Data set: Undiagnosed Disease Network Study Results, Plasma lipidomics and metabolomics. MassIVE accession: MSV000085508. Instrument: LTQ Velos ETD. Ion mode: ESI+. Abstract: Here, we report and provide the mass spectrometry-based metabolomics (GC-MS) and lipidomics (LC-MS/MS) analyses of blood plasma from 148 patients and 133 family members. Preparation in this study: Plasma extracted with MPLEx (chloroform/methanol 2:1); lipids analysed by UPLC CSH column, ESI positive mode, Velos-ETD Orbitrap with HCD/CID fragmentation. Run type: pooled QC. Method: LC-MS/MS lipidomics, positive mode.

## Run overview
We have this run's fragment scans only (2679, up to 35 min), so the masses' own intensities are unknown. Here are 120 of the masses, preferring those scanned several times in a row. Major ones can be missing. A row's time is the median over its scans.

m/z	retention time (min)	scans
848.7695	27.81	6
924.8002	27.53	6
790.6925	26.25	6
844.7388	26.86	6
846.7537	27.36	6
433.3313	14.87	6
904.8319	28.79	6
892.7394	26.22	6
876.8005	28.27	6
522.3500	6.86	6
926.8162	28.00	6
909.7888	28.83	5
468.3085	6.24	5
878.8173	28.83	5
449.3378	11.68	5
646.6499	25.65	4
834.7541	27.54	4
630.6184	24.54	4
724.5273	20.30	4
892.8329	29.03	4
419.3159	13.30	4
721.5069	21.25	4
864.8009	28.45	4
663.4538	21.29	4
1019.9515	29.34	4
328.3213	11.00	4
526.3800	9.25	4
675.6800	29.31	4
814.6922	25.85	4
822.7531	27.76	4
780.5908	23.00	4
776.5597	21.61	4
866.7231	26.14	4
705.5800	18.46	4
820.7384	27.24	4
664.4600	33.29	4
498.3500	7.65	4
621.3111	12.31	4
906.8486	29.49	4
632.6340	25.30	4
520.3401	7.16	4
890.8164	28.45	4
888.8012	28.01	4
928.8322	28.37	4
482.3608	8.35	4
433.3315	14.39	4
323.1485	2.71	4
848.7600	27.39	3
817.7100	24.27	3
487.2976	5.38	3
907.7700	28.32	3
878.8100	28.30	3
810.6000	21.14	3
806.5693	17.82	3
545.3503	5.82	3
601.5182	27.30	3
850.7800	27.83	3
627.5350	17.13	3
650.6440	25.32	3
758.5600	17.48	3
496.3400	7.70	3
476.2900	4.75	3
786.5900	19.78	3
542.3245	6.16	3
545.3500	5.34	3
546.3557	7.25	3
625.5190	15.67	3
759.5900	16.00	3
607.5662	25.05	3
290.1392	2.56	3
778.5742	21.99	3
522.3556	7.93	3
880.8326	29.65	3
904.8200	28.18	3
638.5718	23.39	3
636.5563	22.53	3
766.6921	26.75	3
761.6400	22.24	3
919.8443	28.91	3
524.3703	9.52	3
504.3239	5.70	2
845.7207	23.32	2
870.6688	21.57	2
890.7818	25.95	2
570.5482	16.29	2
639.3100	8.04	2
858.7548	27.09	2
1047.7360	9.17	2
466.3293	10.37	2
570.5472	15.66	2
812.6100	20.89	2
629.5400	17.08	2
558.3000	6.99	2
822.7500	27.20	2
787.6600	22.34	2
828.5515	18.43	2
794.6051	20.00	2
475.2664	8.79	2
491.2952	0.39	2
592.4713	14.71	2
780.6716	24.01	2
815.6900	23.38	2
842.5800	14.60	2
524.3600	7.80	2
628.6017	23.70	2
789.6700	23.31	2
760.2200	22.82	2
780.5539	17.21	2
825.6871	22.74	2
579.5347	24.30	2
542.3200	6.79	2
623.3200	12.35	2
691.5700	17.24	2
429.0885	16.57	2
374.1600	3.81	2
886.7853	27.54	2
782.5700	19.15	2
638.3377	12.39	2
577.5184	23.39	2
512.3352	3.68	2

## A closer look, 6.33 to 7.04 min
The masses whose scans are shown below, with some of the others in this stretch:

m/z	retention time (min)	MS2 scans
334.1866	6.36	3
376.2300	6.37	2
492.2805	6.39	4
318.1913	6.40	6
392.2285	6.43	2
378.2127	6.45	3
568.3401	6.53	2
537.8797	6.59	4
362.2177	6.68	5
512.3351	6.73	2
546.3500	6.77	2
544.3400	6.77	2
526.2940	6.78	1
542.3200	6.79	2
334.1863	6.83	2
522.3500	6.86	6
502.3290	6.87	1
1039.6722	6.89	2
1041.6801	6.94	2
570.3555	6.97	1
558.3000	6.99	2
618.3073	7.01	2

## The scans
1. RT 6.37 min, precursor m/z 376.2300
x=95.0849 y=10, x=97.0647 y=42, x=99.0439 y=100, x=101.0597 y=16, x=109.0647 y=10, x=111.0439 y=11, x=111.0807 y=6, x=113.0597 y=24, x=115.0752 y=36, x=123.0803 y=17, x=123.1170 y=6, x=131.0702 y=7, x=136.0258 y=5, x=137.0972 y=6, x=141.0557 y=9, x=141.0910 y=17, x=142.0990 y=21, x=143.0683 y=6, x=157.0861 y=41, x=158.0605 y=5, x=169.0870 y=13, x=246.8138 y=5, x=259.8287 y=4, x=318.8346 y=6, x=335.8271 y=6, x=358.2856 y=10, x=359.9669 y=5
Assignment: Ranked ion formulas (unconfirmed): C16H35NNaO7+, score 0.78. If right, neutral C16H35NO7, [M+Na]+. Assuming C16H35NNaO7+: peaks explained: 169.0870 C9H13O3+, 157.0861 C8H13O3+, 143.0683 C5H12NaO3+, 141.0910 C8H13O2+, 141.0557 C7H9O3+, 131.0702 C6H11O3+, 123.1170 C9H15+, 123.0803 C8H11O+, 115.0752 C6H11O2+, 113.0597 C6H9O2+, 111.0807 C7H11O+, 111.0439 C6H7O2+, 109.0647 C7H9O+, 101.0597 C5H9O2+, 99.0439 C5H7O2+, 97.0647 C6H9O+, 95.0849 C7H11+.

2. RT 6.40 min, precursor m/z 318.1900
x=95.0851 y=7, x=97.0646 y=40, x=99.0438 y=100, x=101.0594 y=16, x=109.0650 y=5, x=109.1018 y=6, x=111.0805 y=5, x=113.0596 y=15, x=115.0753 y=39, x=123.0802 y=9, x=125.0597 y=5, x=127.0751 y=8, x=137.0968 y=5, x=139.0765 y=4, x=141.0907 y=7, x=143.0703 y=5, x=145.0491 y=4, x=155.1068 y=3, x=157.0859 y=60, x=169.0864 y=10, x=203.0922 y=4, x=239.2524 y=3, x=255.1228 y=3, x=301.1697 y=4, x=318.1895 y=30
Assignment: Ion C15H28NO6+, likely [M+NH4]+ of C15H24O6; structure open.
Peak assignments:
95.0851 = C7H11+
97.0646 = C6H9O+
99.0438 = C5H7O2+
101.0594 = C5H9O2+
109.0650 = C7H9O+
109.1018 = C8H13+
111.0805 = C7H11O+
113.0596 = C6H9O2+
115.0753 = C6H11O2+
123.0802 = C8H11O+
125.0597 = C7H9O2+
127.0751 = C7H11O2+
137.0968 = C9H13O+
141.0907 = C8H13O2+
143.0703 = C7H11O3+
157.0859 = C8H13O3+
169.0864 = C9H13O3+
203.0922 = C9H15O5+
318.1895 = C15H28NO6+ precursor
Structure candidates for C15H24O6 [M+NH4]+, most likely first:
0.11 CC=COC1C(C2COC(C)(C)O2)OC2OC(C)(C)OC21
0.89 none of these

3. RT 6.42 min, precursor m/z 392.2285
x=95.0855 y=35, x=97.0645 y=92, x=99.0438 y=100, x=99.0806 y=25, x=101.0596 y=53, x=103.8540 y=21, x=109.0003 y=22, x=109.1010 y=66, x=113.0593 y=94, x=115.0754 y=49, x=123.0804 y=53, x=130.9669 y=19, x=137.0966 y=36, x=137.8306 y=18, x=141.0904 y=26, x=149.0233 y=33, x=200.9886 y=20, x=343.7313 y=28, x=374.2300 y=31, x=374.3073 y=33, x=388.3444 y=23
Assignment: Ranked ion formulas (unconfirmed): C18H34NO8+, score 0.41. Low-mass fragments fit 137.0966 C9H13O+, 123.0804 C8H11O+, 115.0754 C6H11O2+, 109.1010 C8H13+, 101.0596 C5H9O2+, 99.0806 C6H11O+, 95.0855 C7H11+.

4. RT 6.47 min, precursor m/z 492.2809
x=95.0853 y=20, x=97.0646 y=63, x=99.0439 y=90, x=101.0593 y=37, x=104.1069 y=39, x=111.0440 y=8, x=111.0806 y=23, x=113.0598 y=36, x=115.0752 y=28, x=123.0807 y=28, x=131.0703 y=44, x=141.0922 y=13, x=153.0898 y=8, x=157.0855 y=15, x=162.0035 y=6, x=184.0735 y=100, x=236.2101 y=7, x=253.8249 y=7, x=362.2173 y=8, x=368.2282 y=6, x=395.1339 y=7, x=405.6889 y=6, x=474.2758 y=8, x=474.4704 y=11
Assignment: Low-mass fragments fit 131.0703 C6H11O3+, 123.0807 C8H11O+, 113.0598 C6H9O2+, 111.0806 C7H11O+, 111.0440 C6H7O2+, 104.1069 C5H14NO+, 95.0853 C7H11+. Possible markers: 104.1069 (choline).

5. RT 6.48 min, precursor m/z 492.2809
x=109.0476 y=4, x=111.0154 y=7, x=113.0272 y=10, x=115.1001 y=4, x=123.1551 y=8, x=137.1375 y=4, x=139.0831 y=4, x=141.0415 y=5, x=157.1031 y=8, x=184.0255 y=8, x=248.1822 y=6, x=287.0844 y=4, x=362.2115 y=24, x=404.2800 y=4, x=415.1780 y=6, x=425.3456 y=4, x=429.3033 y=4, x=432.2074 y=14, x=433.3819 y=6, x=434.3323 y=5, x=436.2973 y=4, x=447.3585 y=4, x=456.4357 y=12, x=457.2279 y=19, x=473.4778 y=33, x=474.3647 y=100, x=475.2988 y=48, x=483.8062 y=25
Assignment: Tentative composition C23H42NO10+. This scan alone may not settle the call.

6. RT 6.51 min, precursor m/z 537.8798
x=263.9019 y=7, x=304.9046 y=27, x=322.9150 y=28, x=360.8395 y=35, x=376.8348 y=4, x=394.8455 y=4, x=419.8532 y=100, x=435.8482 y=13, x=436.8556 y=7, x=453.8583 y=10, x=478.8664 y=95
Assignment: Reads as inorganic or metal-containing ion.

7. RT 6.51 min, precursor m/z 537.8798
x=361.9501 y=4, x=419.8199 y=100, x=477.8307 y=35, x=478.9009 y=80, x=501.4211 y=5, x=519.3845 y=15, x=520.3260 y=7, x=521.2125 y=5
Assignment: Reads as inorganic or metal-containing ion. This scan alone may not settle the call.

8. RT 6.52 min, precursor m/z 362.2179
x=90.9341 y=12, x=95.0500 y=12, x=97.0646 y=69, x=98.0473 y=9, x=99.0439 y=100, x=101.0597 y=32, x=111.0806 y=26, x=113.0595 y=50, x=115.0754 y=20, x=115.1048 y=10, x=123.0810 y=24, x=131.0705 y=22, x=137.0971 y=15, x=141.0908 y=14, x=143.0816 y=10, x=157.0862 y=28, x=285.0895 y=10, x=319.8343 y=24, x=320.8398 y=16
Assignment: Ion C17H32NO7+, likely [M+NH4]+ of C17H28O7; structure open.
Peak assignments:
95.0500 = C6H7O+
97.0646 = C6H9O+
99.0439 = C5H7O2+
101.0597 = C5H9O2+
111.0806 = C7H11O+
113.0595 = C6H9O2+
115.0754 = C6H11O2+
123.0810 = C8H11O+
131.0705 = C6H11O3+
137.0971 = C9H13O+
141.0908 = C8H13O2+
157.0862 = C8H13O3+

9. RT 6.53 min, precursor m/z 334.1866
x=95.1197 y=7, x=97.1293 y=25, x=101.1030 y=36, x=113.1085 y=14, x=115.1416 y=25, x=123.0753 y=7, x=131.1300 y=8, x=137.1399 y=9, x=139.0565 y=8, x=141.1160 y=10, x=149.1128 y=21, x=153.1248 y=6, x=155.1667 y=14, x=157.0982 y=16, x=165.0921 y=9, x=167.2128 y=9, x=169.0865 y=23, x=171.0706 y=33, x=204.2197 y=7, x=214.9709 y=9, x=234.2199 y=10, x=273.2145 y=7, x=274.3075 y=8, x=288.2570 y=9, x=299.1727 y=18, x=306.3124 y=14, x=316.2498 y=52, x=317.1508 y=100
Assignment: Tentative composition C15H28NO7+. This scan alone may not settle the call.

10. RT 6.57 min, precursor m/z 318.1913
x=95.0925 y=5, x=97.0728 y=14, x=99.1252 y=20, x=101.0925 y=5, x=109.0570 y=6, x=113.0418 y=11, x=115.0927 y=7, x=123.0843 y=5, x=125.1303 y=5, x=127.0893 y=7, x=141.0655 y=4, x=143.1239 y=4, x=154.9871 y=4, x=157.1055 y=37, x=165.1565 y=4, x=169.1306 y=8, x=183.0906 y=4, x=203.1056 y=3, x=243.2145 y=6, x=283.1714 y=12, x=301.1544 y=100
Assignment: The ion is C15H28NO6+. This scan alone may not settle the call.

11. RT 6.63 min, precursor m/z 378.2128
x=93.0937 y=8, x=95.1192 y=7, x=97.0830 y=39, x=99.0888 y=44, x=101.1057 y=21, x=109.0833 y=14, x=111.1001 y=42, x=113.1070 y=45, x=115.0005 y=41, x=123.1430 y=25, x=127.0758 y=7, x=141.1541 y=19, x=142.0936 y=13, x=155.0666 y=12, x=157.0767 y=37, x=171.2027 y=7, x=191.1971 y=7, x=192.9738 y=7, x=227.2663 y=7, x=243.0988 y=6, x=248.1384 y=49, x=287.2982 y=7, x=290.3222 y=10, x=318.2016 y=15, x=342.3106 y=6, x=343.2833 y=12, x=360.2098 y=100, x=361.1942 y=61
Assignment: Low-mass fragments fit 157.0767 C10H9N2+, 127.0758 C7H11O2+, 113.1070 C6H13N2+.

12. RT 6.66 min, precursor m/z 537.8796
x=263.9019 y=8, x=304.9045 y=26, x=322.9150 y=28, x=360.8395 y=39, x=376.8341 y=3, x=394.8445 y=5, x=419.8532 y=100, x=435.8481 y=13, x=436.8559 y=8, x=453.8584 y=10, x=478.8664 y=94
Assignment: Reads as inorganic or metal-containing ion.

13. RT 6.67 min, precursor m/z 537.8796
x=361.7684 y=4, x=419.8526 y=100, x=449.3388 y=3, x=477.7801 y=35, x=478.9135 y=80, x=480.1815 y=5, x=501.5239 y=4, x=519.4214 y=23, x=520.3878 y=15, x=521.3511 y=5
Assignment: Reads as inorganic or metal-containing ion. This scan alone may not settle the call.

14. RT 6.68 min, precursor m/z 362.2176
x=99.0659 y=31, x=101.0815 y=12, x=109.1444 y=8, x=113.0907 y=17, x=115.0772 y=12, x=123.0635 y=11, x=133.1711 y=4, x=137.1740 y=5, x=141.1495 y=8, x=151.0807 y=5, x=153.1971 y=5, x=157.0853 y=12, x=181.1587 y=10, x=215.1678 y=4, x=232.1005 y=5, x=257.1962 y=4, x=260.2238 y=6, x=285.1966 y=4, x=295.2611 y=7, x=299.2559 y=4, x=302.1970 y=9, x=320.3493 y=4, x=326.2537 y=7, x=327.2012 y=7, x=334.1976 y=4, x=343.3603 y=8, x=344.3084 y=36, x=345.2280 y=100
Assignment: The ion is C17H32NO7+. This scan alone may not settle the call.

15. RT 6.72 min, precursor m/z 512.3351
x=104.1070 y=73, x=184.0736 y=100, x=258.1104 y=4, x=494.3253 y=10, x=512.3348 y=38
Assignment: A weak lead: LPC 16:0;O, C24H50NO8P, [M+H]+.
Peak assignments:
104.1070 = C5H14NO+
184.0736 = C5H15NO4P+
258.1104 = C8H21NO6P+
494.3253 = C24H49NO7P+ (H2O lost)
512.3348 = C24H51NO8P+ precursor

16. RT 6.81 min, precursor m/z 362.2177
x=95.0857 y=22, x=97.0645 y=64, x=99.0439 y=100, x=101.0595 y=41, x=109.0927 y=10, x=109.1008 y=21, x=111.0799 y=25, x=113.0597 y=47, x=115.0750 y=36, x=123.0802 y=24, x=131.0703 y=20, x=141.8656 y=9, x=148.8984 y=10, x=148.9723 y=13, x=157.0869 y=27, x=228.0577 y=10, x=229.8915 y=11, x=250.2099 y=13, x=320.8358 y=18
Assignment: Ion C17H32NO7+, likely [M+NH4]+ of C17H28O7; structure open.
Peak assignments:
95.0857 = C7H11+
97.0645 = C6H9O+
99.0439 = C5H7O2+
101.0595 = C5H9O2+
109.1008 = C8H13+
111.0799 = C7H11O+
113.0597 = C6H9O2+
115.0750 = C6H11O2+
123.0802 = C8H11O+
131.0703 = C6H11O3+
157.0869 = C8H13O3+

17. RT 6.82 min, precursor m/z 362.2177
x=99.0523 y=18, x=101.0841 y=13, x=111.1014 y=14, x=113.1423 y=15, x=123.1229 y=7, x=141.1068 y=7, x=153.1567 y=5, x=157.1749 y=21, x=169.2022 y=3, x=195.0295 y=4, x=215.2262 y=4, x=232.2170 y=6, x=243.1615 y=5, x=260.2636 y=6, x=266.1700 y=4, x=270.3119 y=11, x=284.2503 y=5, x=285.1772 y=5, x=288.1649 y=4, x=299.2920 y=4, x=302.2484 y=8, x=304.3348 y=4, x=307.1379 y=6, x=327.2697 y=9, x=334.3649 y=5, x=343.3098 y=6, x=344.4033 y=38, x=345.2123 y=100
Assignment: The ion is C17H32NO7+. This scan alone may not settle the call.

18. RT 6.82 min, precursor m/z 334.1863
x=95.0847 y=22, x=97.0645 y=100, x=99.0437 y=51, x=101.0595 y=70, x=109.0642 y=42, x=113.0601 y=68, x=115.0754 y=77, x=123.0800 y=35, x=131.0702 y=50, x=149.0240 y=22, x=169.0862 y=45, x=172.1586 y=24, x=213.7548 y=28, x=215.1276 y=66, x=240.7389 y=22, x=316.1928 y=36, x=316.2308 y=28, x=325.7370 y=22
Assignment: Tentative composition C15H28NO7+. This spectrum alone may not be enough to confirm it.
Peak assignments:
95.0847 = C7H11+
97.0645 = C6H9O+
99.0437 = C5H7O2+
101.0595 = C5H9O2+
109.0642 = C7H9O+
113.0601 = C6H9O2+
115.0754 = C6H11O2+
123.0800 = C8H11O+
131.0702 = C6H11O3+
149.0240 = C8H5O3+
169.0862 = C9H13O3+
215.1276 = C11H19O4+

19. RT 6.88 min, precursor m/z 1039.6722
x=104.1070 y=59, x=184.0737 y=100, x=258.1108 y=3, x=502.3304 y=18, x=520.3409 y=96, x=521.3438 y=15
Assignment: Tentative composition C52H101N2O14P2+. Likely class: Glycerophospholipids.
Peak assignments:
104.1070 = C5H14NO+
184.0737 = C5H15NO4P+

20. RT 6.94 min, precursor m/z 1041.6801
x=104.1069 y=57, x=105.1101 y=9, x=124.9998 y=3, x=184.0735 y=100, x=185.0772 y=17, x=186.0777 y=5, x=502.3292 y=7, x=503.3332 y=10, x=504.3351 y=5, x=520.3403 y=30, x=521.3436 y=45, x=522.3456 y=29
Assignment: Tentative composition C52H101N2O14P2+. What was isolated is the M+2 isotope of that ion.

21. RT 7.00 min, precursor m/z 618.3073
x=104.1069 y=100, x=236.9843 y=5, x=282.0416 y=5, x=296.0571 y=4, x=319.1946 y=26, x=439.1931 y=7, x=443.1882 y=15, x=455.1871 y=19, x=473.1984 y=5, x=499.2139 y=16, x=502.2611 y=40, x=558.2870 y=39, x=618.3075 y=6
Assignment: Neutral losses: C2H4O2 to 558.2870. Low-mass fragments fit 104.1069 C5H14NO+. Possible markers: 104.1069 (choline).

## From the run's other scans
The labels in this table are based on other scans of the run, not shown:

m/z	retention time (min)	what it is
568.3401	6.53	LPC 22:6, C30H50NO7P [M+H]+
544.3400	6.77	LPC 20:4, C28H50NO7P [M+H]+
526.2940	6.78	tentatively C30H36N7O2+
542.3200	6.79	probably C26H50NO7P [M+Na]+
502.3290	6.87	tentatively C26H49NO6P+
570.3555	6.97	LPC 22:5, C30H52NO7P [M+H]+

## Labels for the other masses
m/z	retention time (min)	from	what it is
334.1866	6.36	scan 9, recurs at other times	tentatively C15H28NO7+ (perhaps background, or a peak's tail)
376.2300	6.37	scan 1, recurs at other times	no label (perhaps background, or a peak's tail)
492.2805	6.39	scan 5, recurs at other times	tentatively C23H42NO10+ (perhaps background, or a peak's tail)
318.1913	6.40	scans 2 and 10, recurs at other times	probably C15H24O6 [M+NH4]+ (perhaps background, or a peak's tail)
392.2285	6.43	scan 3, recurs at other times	no label (perhaps background, or a peak's tail)
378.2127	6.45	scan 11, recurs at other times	no label (perhaps background, or a peak's tail)
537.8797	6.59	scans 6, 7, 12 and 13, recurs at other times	probably an inorganic or metal-containing ion (perhaps background, or a peak's tail)
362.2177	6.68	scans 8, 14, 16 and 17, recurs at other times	probably C17H28O7 [M+NH4]+ (perhaps background, or a peak's tail)
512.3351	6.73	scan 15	tentatively LPC 16:0;O, C24H50NO8P [M+H]+
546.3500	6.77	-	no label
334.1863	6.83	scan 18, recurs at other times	tentatively C15H28NO7+ (perhaps background, or a peak's tail)
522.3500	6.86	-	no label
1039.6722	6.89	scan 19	tentatively C52H101N2O14P2+
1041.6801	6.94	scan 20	perhaps an isotope peak of C52H101N2O14P2+
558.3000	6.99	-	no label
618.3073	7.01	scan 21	no label